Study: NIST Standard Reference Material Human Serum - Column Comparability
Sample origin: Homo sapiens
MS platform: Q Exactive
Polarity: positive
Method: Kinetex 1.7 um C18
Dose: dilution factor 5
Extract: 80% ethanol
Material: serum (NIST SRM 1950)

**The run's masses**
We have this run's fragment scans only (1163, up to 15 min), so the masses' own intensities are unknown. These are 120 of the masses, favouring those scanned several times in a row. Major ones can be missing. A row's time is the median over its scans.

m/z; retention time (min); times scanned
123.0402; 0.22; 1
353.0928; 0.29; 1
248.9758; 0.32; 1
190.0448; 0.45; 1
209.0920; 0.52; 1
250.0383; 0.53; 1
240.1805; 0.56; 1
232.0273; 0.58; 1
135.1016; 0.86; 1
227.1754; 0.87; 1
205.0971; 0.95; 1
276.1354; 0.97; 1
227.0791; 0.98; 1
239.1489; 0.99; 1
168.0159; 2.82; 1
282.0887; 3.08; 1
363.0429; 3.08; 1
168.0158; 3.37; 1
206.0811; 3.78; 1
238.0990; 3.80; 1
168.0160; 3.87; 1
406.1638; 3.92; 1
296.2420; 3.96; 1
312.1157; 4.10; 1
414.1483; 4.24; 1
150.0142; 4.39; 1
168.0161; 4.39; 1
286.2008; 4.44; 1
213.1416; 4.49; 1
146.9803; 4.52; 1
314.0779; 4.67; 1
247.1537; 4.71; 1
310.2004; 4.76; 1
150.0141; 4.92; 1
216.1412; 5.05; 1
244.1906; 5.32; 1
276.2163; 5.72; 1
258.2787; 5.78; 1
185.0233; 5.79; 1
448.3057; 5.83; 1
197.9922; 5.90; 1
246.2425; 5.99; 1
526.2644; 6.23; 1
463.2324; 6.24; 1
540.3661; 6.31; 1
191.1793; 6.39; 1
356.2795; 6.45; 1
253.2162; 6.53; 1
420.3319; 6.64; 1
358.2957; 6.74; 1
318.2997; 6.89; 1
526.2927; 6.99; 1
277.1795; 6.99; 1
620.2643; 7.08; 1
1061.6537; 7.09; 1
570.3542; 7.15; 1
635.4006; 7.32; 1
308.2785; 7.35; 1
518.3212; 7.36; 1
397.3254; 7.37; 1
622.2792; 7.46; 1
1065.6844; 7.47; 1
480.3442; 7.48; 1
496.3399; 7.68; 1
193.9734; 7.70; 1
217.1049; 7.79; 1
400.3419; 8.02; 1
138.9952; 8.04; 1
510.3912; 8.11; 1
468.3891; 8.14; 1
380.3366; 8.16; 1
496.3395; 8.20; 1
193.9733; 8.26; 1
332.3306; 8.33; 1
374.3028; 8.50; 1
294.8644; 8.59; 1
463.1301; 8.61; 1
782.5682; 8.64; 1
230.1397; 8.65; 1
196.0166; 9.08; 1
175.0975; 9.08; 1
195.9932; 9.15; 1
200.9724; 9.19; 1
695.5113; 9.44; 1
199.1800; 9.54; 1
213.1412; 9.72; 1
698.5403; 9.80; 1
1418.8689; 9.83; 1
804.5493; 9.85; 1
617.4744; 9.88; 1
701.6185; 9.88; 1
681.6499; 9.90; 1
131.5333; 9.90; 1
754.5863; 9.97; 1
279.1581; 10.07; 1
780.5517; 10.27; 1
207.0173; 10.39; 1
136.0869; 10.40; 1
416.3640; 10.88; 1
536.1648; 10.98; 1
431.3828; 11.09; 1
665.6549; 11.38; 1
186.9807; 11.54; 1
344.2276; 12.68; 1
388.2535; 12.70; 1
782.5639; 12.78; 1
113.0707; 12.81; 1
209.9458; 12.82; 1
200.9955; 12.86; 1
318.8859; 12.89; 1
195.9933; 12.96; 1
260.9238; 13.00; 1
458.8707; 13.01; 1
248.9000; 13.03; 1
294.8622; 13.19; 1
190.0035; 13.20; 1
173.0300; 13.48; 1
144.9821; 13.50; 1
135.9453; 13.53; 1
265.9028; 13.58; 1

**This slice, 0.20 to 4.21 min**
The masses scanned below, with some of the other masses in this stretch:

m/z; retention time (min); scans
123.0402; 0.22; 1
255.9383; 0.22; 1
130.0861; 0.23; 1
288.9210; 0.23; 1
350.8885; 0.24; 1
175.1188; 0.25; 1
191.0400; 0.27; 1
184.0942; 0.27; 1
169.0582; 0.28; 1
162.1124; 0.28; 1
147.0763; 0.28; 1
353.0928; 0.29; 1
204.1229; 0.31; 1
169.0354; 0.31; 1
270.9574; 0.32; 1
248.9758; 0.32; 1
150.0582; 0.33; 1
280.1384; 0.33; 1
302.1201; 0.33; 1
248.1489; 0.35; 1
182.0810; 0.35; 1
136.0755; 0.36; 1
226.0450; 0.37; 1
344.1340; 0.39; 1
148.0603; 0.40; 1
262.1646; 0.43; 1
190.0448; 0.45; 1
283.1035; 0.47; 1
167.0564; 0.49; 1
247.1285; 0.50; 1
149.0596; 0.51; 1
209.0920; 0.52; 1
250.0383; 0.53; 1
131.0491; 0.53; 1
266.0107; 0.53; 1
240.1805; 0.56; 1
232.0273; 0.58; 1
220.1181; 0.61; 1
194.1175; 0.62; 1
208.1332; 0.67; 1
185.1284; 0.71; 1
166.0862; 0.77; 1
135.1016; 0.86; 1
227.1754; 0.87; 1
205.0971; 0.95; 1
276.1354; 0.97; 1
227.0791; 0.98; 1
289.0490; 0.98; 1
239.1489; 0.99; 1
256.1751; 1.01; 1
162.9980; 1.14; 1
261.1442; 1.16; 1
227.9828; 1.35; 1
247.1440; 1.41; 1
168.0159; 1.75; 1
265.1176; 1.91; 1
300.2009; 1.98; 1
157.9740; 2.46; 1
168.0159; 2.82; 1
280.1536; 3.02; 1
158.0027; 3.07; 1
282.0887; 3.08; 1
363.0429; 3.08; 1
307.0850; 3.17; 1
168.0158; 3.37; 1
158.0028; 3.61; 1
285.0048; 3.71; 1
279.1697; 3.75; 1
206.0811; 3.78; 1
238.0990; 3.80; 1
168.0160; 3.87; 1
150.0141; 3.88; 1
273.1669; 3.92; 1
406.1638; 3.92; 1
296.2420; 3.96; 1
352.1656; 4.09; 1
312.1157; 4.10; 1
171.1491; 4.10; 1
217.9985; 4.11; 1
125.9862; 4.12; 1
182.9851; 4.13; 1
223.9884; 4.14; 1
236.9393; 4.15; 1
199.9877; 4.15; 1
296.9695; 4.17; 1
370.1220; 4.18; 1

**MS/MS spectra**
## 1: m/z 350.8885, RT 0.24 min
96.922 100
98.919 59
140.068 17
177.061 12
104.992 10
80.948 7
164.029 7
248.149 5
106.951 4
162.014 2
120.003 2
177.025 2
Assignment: Reads as inorganic or metal-containing ion. Estimated probability 0.80.

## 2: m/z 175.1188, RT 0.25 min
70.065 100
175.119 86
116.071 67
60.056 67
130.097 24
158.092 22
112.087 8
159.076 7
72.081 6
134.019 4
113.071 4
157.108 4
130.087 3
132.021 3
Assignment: Arginine, C6H14N4O2, [M+H]+, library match (level 2). SMILES N=C(N)NCCCC(N)C(=O)O.
Peak assignments: 70.065 = C4H8N+; 72.081 = C4H10N+; 112.087 = C5H10N3+; 113.071 = C5H9N2O+; 116.071 = C5H10NO2+; 130.097 = C5H12N3O+; 157.108 = C6H13N4O+; 158.092 = C6H12N3O2+; 175.119 = C6H15N4O2+ precursor

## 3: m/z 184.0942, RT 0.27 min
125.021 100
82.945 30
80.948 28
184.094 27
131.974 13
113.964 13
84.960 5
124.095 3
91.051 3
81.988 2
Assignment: Tentatively Carnitine, C[N+](C)(C)CC(O)CC(=O)O (C7H15NO3, [M+Na]+). This scan alone may not settle the call. Estimated probability 0.51.
Peak assignments: 125.021 = C4H6NaO3+; 184.094 = C7H15NNaO3+ precursor
Ranked candidates for C7H16NO3 [M+Na]+: 51% Carnitine, C[N+](C)(C)CC(O)CC(=O)O; 49% not listed

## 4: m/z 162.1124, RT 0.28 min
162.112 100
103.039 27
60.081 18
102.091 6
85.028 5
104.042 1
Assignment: Appears at about the same time as scan 3, and the two masses fit one molecule, C7H15NO3, as [M+Na]+ there and [M+H]+ here. The ion is then C7H16NO3+.
Peak assignments: 60.081 = C3H10N+; 85.028 = C4H5O2+; 102.091 = C5H12NO+; 103.039 = C4H7O3+; 162.112 = C7H16NO3+ precursor

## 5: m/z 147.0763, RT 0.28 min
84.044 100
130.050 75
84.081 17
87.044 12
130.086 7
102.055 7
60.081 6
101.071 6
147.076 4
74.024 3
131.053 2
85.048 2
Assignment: Level 2: Glutamine | C5H10N2O3 | [M+H]+ | N=C(O)CCC(N)C(=O)O A positional isomer or stereoisomer could give the same spectrum.
Peak assignments: 84.044 = C4H6NO+; 101.071 = C4H9N2O+; 102.055 = C4H8NO2+; 130.050 = C5H8NO3+; 147.076 = C5H11N2O3+ precursor

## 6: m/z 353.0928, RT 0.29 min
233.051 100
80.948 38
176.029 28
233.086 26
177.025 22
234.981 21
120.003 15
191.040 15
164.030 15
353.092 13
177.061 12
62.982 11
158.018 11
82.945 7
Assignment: Precursor loses C6H10O5 to 191.040, C6H8O6 to 177.061.

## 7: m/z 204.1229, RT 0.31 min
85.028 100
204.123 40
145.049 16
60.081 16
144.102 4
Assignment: Composition C9H18NO4+; not identified further. Estimated probability 1.00. Likely class: Carboxylic acids and derivatives.
Peak assignments: 60.081 = C3H10N+; 85.028 = C4H5O2+; 145.049 = C6H9O4+; 204.123 = C9H18NO4+ precursor

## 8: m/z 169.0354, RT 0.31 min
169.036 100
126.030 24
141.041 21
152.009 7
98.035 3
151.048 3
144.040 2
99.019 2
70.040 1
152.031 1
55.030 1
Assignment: [M+H]+ of Uric acid (C5H4N4O3); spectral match. O=c1[nH]c(=O)c2[nH]c(=O)[nH]c2[nH]1.
Peak assignments: 98.035 = C3H4N3O+; 99.019 = C3H3N2O2+; 126.030 = C4H4N3O2+; 141.041 = C4H5N4O2+; 169.036 = C5H5N4O3+ precursor

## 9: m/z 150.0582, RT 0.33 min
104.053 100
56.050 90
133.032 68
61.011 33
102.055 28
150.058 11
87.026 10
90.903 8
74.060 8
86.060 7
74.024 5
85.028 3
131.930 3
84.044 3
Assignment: Methionine, C5H11NO2S, [M+H]+, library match (level 2). SMILES CSCCC(N)C(=O)O A positional isomer or stereoisomer could give the same spectrum.
Peak assignments: 56.050 = C3H6N+; 61.011 = C2H5S+; 74.024 = C2H4NO2+; 74.060 = C3H8NO+; 84.044 = C4H6NO+; 85.028 = C4H5O2+; 87.026 = C4H7S+; 102.055 = C4H8NO2+; 104.053 = C4H10NS+; 133.032 = C5H9O2S+; 150.058 = C5H12NO2S+ precursor

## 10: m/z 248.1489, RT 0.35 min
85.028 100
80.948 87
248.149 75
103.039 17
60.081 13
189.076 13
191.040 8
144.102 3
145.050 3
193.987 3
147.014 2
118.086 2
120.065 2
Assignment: Fragments are those of a acylcarnitine. Mass fits CAR 4:0;O, C11H21NO5, as [M+H]+.
Peak assignments: 60.081 = C3H10N+; 85.028 = C4H5O2+; 103.039 = C4H7O3+; 189.076 = C8H13O5+; 248.149 = C11H22NO5+ precursor

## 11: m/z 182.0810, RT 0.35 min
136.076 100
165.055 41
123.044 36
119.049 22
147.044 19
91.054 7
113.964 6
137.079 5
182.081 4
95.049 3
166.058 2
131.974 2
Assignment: Neutral formula C9H11NO3 ([M+H]+); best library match Tyrosine, SMILES NC(Cc1ccc(O)cc1)C(=O)O.
Peak assignments: 91.054 = C7H7+; 95.049 = C6H7O+; 119.049 = C8H7O+; 123.044 = C7H7O2+; 136.076 = C8H10NO+; 147.044 = C9H7O2+; 165.055 = C9H9O3+; 182.081 = C9H12NO3+ precursor

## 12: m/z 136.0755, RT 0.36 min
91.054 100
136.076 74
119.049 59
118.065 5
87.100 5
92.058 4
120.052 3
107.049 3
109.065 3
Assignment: Composition C8H10NO+; not identified further. Possibly formed in the source. Estimated probability 1.00.
Peak assignments: 91.054 = C7H7+; 118.065 = C8H8N+; 119.049 = C8H7O+; 136.076 = C8H10NO+ precursor

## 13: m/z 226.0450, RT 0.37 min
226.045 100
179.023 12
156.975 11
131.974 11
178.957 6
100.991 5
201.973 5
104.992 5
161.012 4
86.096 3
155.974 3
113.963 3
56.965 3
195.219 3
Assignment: Elutes with scan 11, and together they fit one molecule, C9H11NO3, as [M+H]+ there and [M+2Na-H]+ here. From this scan alone: No confident match or formula.

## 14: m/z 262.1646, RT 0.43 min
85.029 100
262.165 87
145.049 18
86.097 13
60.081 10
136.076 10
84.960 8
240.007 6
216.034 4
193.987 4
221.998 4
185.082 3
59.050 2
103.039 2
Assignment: acylcarnitine; CAR 5:0;O; C12H23NO5; [M+H]+.
Peak assignments: 60.081 = C3H10N+; 85.029 = C4H5O2+; 86.097 = C5H12N+; 136.076 = C8H10NO+; 145.049 = C6H9O4+; 262.165 = C12H24NO5+ precursor

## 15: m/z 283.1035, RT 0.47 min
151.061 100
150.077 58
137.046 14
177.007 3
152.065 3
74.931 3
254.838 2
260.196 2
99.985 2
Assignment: C11H15N4O5+; most likely C11H14N4O5 as [M+H]+. No structure assigned. This ion alone may not settle the call. Estimated probability 0.75.
Peak assignments: 137.046 = C5H5N4O+; 151.061 = C6H7N4O+

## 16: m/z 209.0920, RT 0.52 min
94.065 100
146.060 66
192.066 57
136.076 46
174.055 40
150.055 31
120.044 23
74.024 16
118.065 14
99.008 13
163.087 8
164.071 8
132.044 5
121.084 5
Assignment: Neutral formula C10H12N2O3 ([M+H]+); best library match Kynurenine, SMILES Nc1ccccc1C(=O)CC(N)C(=O)O.
Peak assignments: 74.024 = C2H4NO2+; 94.065 = C6H8N+; 99.008 = C4H3O3+; 118.065 = C8H8N+; 120.044 = C7H6NO+; 132.044 = C8H6NO+; 136.076 = C8H10NO+; 146.060 = C9H8NO+; 150.055 = C8H8NO2+; 163.087 = C9H11N2O+; 164.071 = C9H10NO2+; 174.055 = C10H8NO2+; 192.066 = C10H10NO3+

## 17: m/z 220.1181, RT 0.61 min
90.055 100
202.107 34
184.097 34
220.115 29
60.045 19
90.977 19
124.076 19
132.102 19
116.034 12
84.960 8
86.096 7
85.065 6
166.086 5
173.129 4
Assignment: [M+H]+ of C9H17NO5. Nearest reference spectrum pantothenic acid, CC(C)(CO)C(O)C(=O)NCCC(=O)O; the fit is partial, so an isomer is as likely.
Peak assignments: 85.065 = C5H9O+; 90.055 = C3H8NO2+; 116.034 = C4H6NO3+; 124.076 = C7H10NO+; 166.086 = C9H12NO2+; 184.097 = C9H14NO3+; 202.107 = C9H16NO4+

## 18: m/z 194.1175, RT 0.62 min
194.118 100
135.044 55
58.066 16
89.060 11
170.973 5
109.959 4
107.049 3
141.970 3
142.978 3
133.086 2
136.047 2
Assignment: Composition C11H16NO2+; not identified further. Estimated probability 0.99.
Peak assignments: 58.066 = C3H8N+; 107.049 = C7H7O+; 135.044 = C8H7O2+; 194.118 = C11H16NO2+ precursor
Ranked candidates for C11H16NO2 [M]+: 15% (4-carboxyphenyl)methyl-trimethylazanium, C[N+](C)(C)Cc1ccc(C(=O)O)cc1; 7% C[N+](C)(C)CC(=O)c1ccc(O)cc1 (in silico); 78% not listed

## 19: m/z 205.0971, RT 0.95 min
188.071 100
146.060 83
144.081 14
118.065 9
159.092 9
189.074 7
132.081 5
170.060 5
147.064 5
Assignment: Tryptophan, C11H12N2O2, [M+H]+, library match (level 2). SMILES c1cccc2c(CC(N)C(=O)O)c[nH]c12 The spectrum does not separate it from O=C(O)CNCc1c[nH]c2ccccc12.
Peak assignments: 118.065 = C8H8N+; 132.081 = C9H10N+; 144.081 = C10H10N+; 146.060 = C9H8NO+; 159.092 = C10H11N2+; 170.060 = C11H8NO+; 188.071 = C11H10NO2+

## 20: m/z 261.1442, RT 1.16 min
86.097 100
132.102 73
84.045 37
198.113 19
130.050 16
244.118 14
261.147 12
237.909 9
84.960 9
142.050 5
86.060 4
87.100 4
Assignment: Putatively gamma-Glutamylleucine (C11H20N2O5, [M+H]+): NC(CCC(O)=NC(CC(C)C)C(=O)O)C(=O)O A positional isomer or stereoisomer could give the same spectrum.
Peak assignments: 84.045 = C4H6NO+; 86.060 = C4H8NO+; 86.097 = C5H12N+; 130.050 = C5H8NO3+; 132.102 = C6H14NO2+; 142.050 = C6H8NO3+; 198.113 = C10H16NO3+; 244.118 = C11H18NO5+; 261.147 = C11H21N2O5+ precursor

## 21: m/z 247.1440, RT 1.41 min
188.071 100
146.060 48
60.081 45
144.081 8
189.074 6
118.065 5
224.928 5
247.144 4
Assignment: [M+H]+ of Hypaphorine (C14H18N2O2); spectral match. C[N+](C)(C)C(Cc1c[nH]c2ccccc12)C(=O)[O-].
Peak assignments: 60.081 = C3H10N+ protonated trimethylamine; 118.065 = C8H8N+; 144.081 = C10H10N+; 146.060 = C9H8NO+; 188.071 = C11H10NO2+; 247.144 = C14H19N2O2+ precursor

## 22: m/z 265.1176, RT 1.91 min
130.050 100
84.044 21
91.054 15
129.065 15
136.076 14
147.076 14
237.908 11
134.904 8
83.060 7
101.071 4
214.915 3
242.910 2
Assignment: C13H16N2O4, seen as [M+H]+. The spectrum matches Phenylacetylglutamine, NC(=O)CCC(NC(=O)Cc1ccccc1)C(=O)O (MSI level 2).
Peak assignments: 83.060 = C4H7N2+; 84.044 = C4H6NO+; 91.054 = C7H7+ benzyl/tropylium; 101.071 = C4H9N2O+; 129.065 = C5H9N2O2+; 130.050 = C5H8NO3+; 136.076 = C8H10NO+; 147.076 = C5H11N2O3+

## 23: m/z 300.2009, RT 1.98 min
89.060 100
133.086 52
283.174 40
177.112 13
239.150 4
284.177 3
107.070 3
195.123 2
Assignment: Hexaethylene glycol, OCCOCCOCCOCCOCCOCCO or a close isomer (C12H26O7, [M+NH4]+). Estimated probability 0.94. Likely class: Organooxygen compounds.
Peak assignments: 89.060 = C4H9O2+; 133.086 = C6H13O3+; 283.174 = C12H27O7+
Ranked candidates for C12H26O7 [M+NH4]+: 47% Hexaethylene glycol, OCCOCCOCCOCCOCCOCCO; 53% not listed

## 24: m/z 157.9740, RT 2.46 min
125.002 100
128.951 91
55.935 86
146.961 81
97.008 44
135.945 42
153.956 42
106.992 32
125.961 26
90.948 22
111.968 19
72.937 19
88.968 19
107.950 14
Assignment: Reads as inorganic or metal-containing ion. Estimated probability 0.80.

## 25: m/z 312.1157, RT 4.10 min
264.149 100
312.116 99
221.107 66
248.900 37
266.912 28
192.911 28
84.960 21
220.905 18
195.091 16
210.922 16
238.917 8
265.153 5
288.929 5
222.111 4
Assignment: [M+H]+ of C17H17N3OS, probably 6-piperazin-1-ylbenzo[b][1,4]benzothiazepine 11-oxide, O=S1c2ccccc2N=C(N2CCNCC2)c2ccccc21. Estimated probability 0.72. Likely class: Benzothiazepines. This scan alone may not settle the call.
Peak assignments: 195.091 = C13H11N2+; 221.107 = C15H13N2+; 264.149 = C17H18N3+; 312.116 = C17H18N3OS+ precursor
Ranked candidates for C17H17N3OS [M+H]+: 72% 6-piperazin-1-ylbenzo[b][1,4]benzothiazepine 11-oxide, O=S1c2ccccc2N=C(N2CCNCC2)c2ccccc21; 28% not listed

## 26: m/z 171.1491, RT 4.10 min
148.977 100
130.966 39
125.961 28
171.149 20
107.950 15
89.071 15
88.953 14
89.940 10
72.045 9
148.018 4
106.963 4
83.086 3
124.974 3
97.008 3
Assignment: Ion formula probably C9H19N2O+. Some main peaks are unassigned, so the spectrum may be mixed.

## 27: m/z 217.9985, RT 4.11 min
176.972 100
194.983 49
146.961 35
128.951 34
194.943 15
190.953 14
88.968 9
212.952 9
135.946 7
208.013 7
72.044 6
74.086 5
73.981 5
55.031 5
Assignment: Reads as inorganic or metal-containing ion. Estimated probability 0.80.

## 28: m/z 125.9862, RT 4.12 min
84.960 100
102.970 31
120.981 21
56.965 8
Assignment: Reads as calcium adduct ion (CaC3H4NO2+). Estimated probability 0.65.

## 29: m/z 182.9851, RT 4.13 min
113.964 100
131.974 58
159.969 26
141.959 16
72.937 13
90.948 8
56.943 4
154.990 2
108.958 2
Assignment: Reads as inorganic or metal-containing ion. Estimated probability 0.80.

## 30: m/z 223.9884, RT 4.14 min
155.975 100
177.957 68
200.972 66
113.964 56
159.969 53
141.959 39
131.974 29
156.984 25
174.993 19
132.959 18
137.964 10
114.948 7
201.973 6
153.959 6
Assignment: Reads as inorganic or metal-containing ion. Estimated probability 0.80.

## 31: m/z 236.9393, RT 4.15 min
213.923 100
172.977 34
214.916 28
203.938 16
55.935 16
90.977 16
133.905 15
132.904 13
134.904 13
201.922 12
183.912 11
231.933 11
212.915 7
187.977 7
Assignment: Reads as inorganic or metal-containing ion. Estimated probability 0.80.

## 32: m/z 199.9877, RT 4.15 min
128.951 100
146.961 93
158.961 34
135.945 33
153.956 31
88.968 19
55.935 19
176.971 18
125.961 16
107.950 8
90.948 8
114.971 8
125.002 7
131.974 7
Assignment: Reads as inorganic or metal-containing ion. Estimated probability 0.80.

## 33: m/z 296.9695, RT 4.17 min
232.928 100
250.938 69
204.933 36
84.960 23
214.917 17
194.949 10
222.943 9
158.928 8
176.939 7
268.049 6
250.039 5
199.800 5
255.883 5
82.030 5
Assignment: Reads as inorganic or metal-containing ion. Estimated probability 0.80.

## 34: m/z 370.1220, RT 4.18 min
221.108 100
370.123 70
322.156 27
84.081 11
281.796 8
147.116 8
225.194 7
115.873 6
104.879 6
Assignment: C19H20N3O3S+; most likely C19H19N3O3S as [M+H]+. No structure assigned. This scan alone may not settle the call. Estimated probability 0.89.
Peak assignments: 84.081 = C5H10N+; 147.116 = C11H15+; 221.108 = C15H13N2+; 370.123 = C19H20N3O3S+ precursor
Ranked candidates for C19H19N3O3S [M+H]+: 18% O=C(O)CN1CCN(C2=Nc3ccccc3S(=O)c3ccccc32)CC1 (in silico); 82% not listed

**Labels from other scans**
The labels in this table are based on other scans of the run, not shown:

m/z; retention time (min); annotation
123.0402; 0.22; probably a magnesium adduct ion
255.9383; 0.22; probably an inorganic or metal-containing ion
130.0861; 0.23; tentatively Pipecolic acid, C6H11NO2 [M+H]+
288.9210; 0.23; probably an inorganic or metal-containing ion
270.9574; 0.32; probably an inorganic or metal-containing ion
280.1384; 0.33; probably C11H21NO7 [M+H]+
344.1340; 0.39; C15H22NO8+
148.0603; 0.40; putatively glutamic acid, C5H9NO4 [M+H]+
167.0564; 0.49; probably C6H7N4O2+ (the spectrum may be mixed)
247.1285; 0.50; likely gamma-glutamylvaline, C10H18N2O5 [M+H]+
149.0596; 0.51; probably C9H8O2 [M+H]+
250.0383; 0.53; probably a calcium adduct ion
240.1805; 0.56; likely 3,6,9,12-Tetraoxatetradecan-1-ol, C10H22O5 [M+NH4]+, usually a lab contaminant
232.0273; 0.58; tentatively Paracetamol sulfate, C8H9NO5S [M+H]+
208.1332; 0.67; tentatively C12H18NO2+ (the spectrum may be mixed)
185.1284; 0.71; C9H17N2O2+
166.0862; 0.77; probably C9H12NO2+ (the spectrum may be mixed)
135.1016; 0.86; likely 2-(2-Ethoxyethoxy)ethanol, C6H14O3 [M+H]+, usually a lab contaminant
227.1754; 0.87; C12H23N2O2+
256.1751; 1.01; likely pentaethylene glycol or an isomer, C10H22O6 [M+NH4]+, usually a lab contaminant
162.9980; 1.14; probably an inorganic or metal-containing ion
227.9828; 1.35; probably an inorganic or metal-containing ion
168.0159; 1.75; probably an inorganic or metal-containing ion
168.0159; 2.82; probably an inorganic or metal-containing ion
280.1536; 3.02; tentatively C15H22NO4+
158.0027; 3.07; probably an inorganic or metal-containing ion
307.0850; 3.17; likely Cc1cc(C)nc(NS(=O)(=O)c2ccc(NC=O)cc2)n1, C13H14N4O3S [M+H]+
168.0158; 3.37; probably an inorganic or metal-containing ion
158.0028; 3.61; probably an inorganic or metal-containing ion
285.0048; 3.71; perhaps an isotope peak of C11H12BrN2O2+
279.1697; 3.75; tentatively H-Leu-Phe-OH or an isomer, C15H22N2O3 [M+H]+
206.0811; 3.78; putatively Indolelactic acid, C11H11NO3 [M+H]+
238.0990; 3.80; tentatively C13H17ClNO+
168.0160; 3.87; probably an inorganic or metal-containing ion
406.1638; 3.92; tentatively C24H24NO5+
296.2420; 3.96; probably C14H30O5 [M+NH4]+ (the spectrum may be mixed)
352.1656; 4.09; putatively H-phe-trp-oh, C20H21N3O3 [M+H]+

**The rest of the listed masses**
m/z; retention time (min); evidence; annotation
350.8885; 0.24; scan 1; probably an inorganic or metal-containing ion
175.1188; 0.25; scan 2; putatively Arginine, C6H14N4O2 [M+H]+
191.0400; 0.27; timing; probably [M+2Na-H]+ of the molecule that gives 147.0763 (putatively Glutamine)
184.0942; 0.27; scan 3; tentatively Carnitine, C7H15NO3 [M+Na]+
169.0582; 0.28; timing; probably [M+Na]+ of the molecule that gives 147.0763 (putatively Glutamine)
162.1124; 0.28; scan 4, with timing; probably [M+H]+ of the molecule that gives 184.0942 (tentatively Carnitine)
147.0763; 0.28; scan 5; putatively Glutamine, C5H10N2O3 [M+H]+
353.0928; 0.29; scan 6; not assigned
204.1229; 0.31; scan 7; C9H18NO4+
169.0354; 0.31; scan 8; putatively Uric acid, C5H4N4O3 [M+H]+
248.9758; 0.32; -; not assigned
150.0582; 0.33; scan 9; putatively Methionine, C5H11NO2S [M+H]+
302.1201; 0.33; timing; probably [M+Na]+ of the molecule that gives 280.1384 (C11H21NO7)
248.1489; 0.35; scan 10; CAR 4:0;O, C11H21NO5 [M+H]+
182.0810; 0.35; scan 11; putatively Tyrosine, C9H11NO3 [M+H]+
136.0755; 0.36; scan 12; C8H10NO+
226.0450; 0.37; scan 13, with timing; probably [M+2Na-H]+ of the molecule that gives 182.0810 (putatively Tyrosine)
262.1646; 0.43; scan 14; CAR 5:0;O, C12H23NO5 [M+H]+
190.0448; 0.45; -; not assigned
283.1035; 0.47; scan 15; probably C11H14N4O5 [M+H]+
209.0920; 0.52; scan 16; putatively Kynurenine, C10H12N2O3 [M+H]+
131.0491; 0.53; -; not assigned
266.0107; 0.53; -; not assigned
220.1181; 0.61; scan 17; tentatively pantothenic acid or an isomer, C9H17NO5 [M+H]+
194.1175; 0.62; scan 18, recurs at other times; C11H16NO2+ (perhaps background, or a peak's tail)
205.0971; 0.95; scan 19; putatively Tryptophan or an isomer, C11H12N2O2 [M+H]+
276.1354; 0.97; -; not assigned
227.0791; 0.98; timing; probably [M+Na]+ of the molecule that gives 205.0971 (putatively Tryptophan or an isomer)
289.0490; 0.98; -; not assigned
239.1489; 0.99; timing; probably [M+H]+ of the molecule that gives 256.1751 (likely pentaethylene glycol or an isomer), usually a lab contaminant
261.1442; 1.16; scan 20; putatively gamma-Glutamylleucine or an isomer, C11H20N2O5 [M+H]+
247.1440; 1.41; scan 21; putatively Hypaphorine, C14H18N2O2 [M+H]+
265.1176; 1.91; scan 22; putatively Phenylacetylglutamine, C13H16N2O4 [M+H]+
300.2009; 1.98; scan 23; Hexaethylene glycol or an isomer, C12H26O7 [M+NH4]+, usually a lab contaminant
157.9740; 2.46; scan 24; probably an inorganic or metal-containing ion
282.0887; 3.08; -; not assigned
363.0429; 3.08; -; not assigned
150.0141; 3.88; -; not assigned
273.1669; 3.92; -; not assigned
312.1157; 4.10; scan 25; likely 6-piperazin-1-ylbenzo[b][1,4]benzothiazepine 11-oxide, C17H17N3OS [M+H]+
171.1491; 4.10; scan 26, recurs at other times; tentatively C9H19N2O+ (the spectrum may be mixed) (perhaps background, or a peak's tail)
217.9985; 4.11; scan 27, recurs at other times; probably an inorganic or metal-containing ion (perhaps background, or a peak's tail)
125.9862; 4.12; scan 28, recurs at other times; probably a calcium adduct ion (perhaps background, or a peak's tail)
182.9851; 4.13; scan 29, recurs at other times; probably an inorganic or metal-containing ion (perhaps background, or a peak's tail)
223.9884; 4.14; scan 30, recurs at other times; probably an inorganic or metal-containing ion (perhaps background, or a peak's tail)
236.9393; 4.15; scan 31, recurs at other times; probably an inorganic or metal-containing ion (perhaps background, or a peak's tail)
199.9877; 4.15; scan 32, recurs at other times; probably an inorganic or metal-containing ion (perhaps background, or a peak's tail)
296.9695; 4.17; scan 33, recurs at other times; probably an inorganic or metal-containing ion (perhaps background, or a peak's tail)
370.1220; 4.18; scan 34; probably C19H19N3O3S [M+H]+

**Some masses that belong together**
- At 0.27 min, 2 masses probably come from one molecule, tentatively Carnitine (C7H15NO3): 184.0942 [M+Na]+ and 162.1124 [M+H]+.
- At 0.28 min, 3 masses probably come from one molecule, putatively Glutamine (C5H10N2O3): 147.0763 [M+H]+, 169.0582 [M+Na]+ and 191.0400 [M+2Na-H]+.
- At 0.33 min, 2 masses probably come from one molecule, C11H21NO7: 280.1384 [M+H]+ and 302.1201 [M+Na]+.
- At 0.35 min, 2 masses probably come from one molecule, putatively Tyrosine (C9H11NO3): 182.0810 [M+H]+ and 226.0450 [M+2Na-H]+.
- At 0.95 min, 2 masses probably come from one molecule, putatively Tryptophan or an isomer (C11H12N2O2): 205.0971 [M+H]+ and 227.0791 [M+Na]+.
- At 1.01 min, 2 masses probably come from one molecule, likely pentaethylene glycol or an isomer (C10H22O6), usually a lab contaminant: 256.1751 [M+NH4]+ and 239.1489 [M+H]+.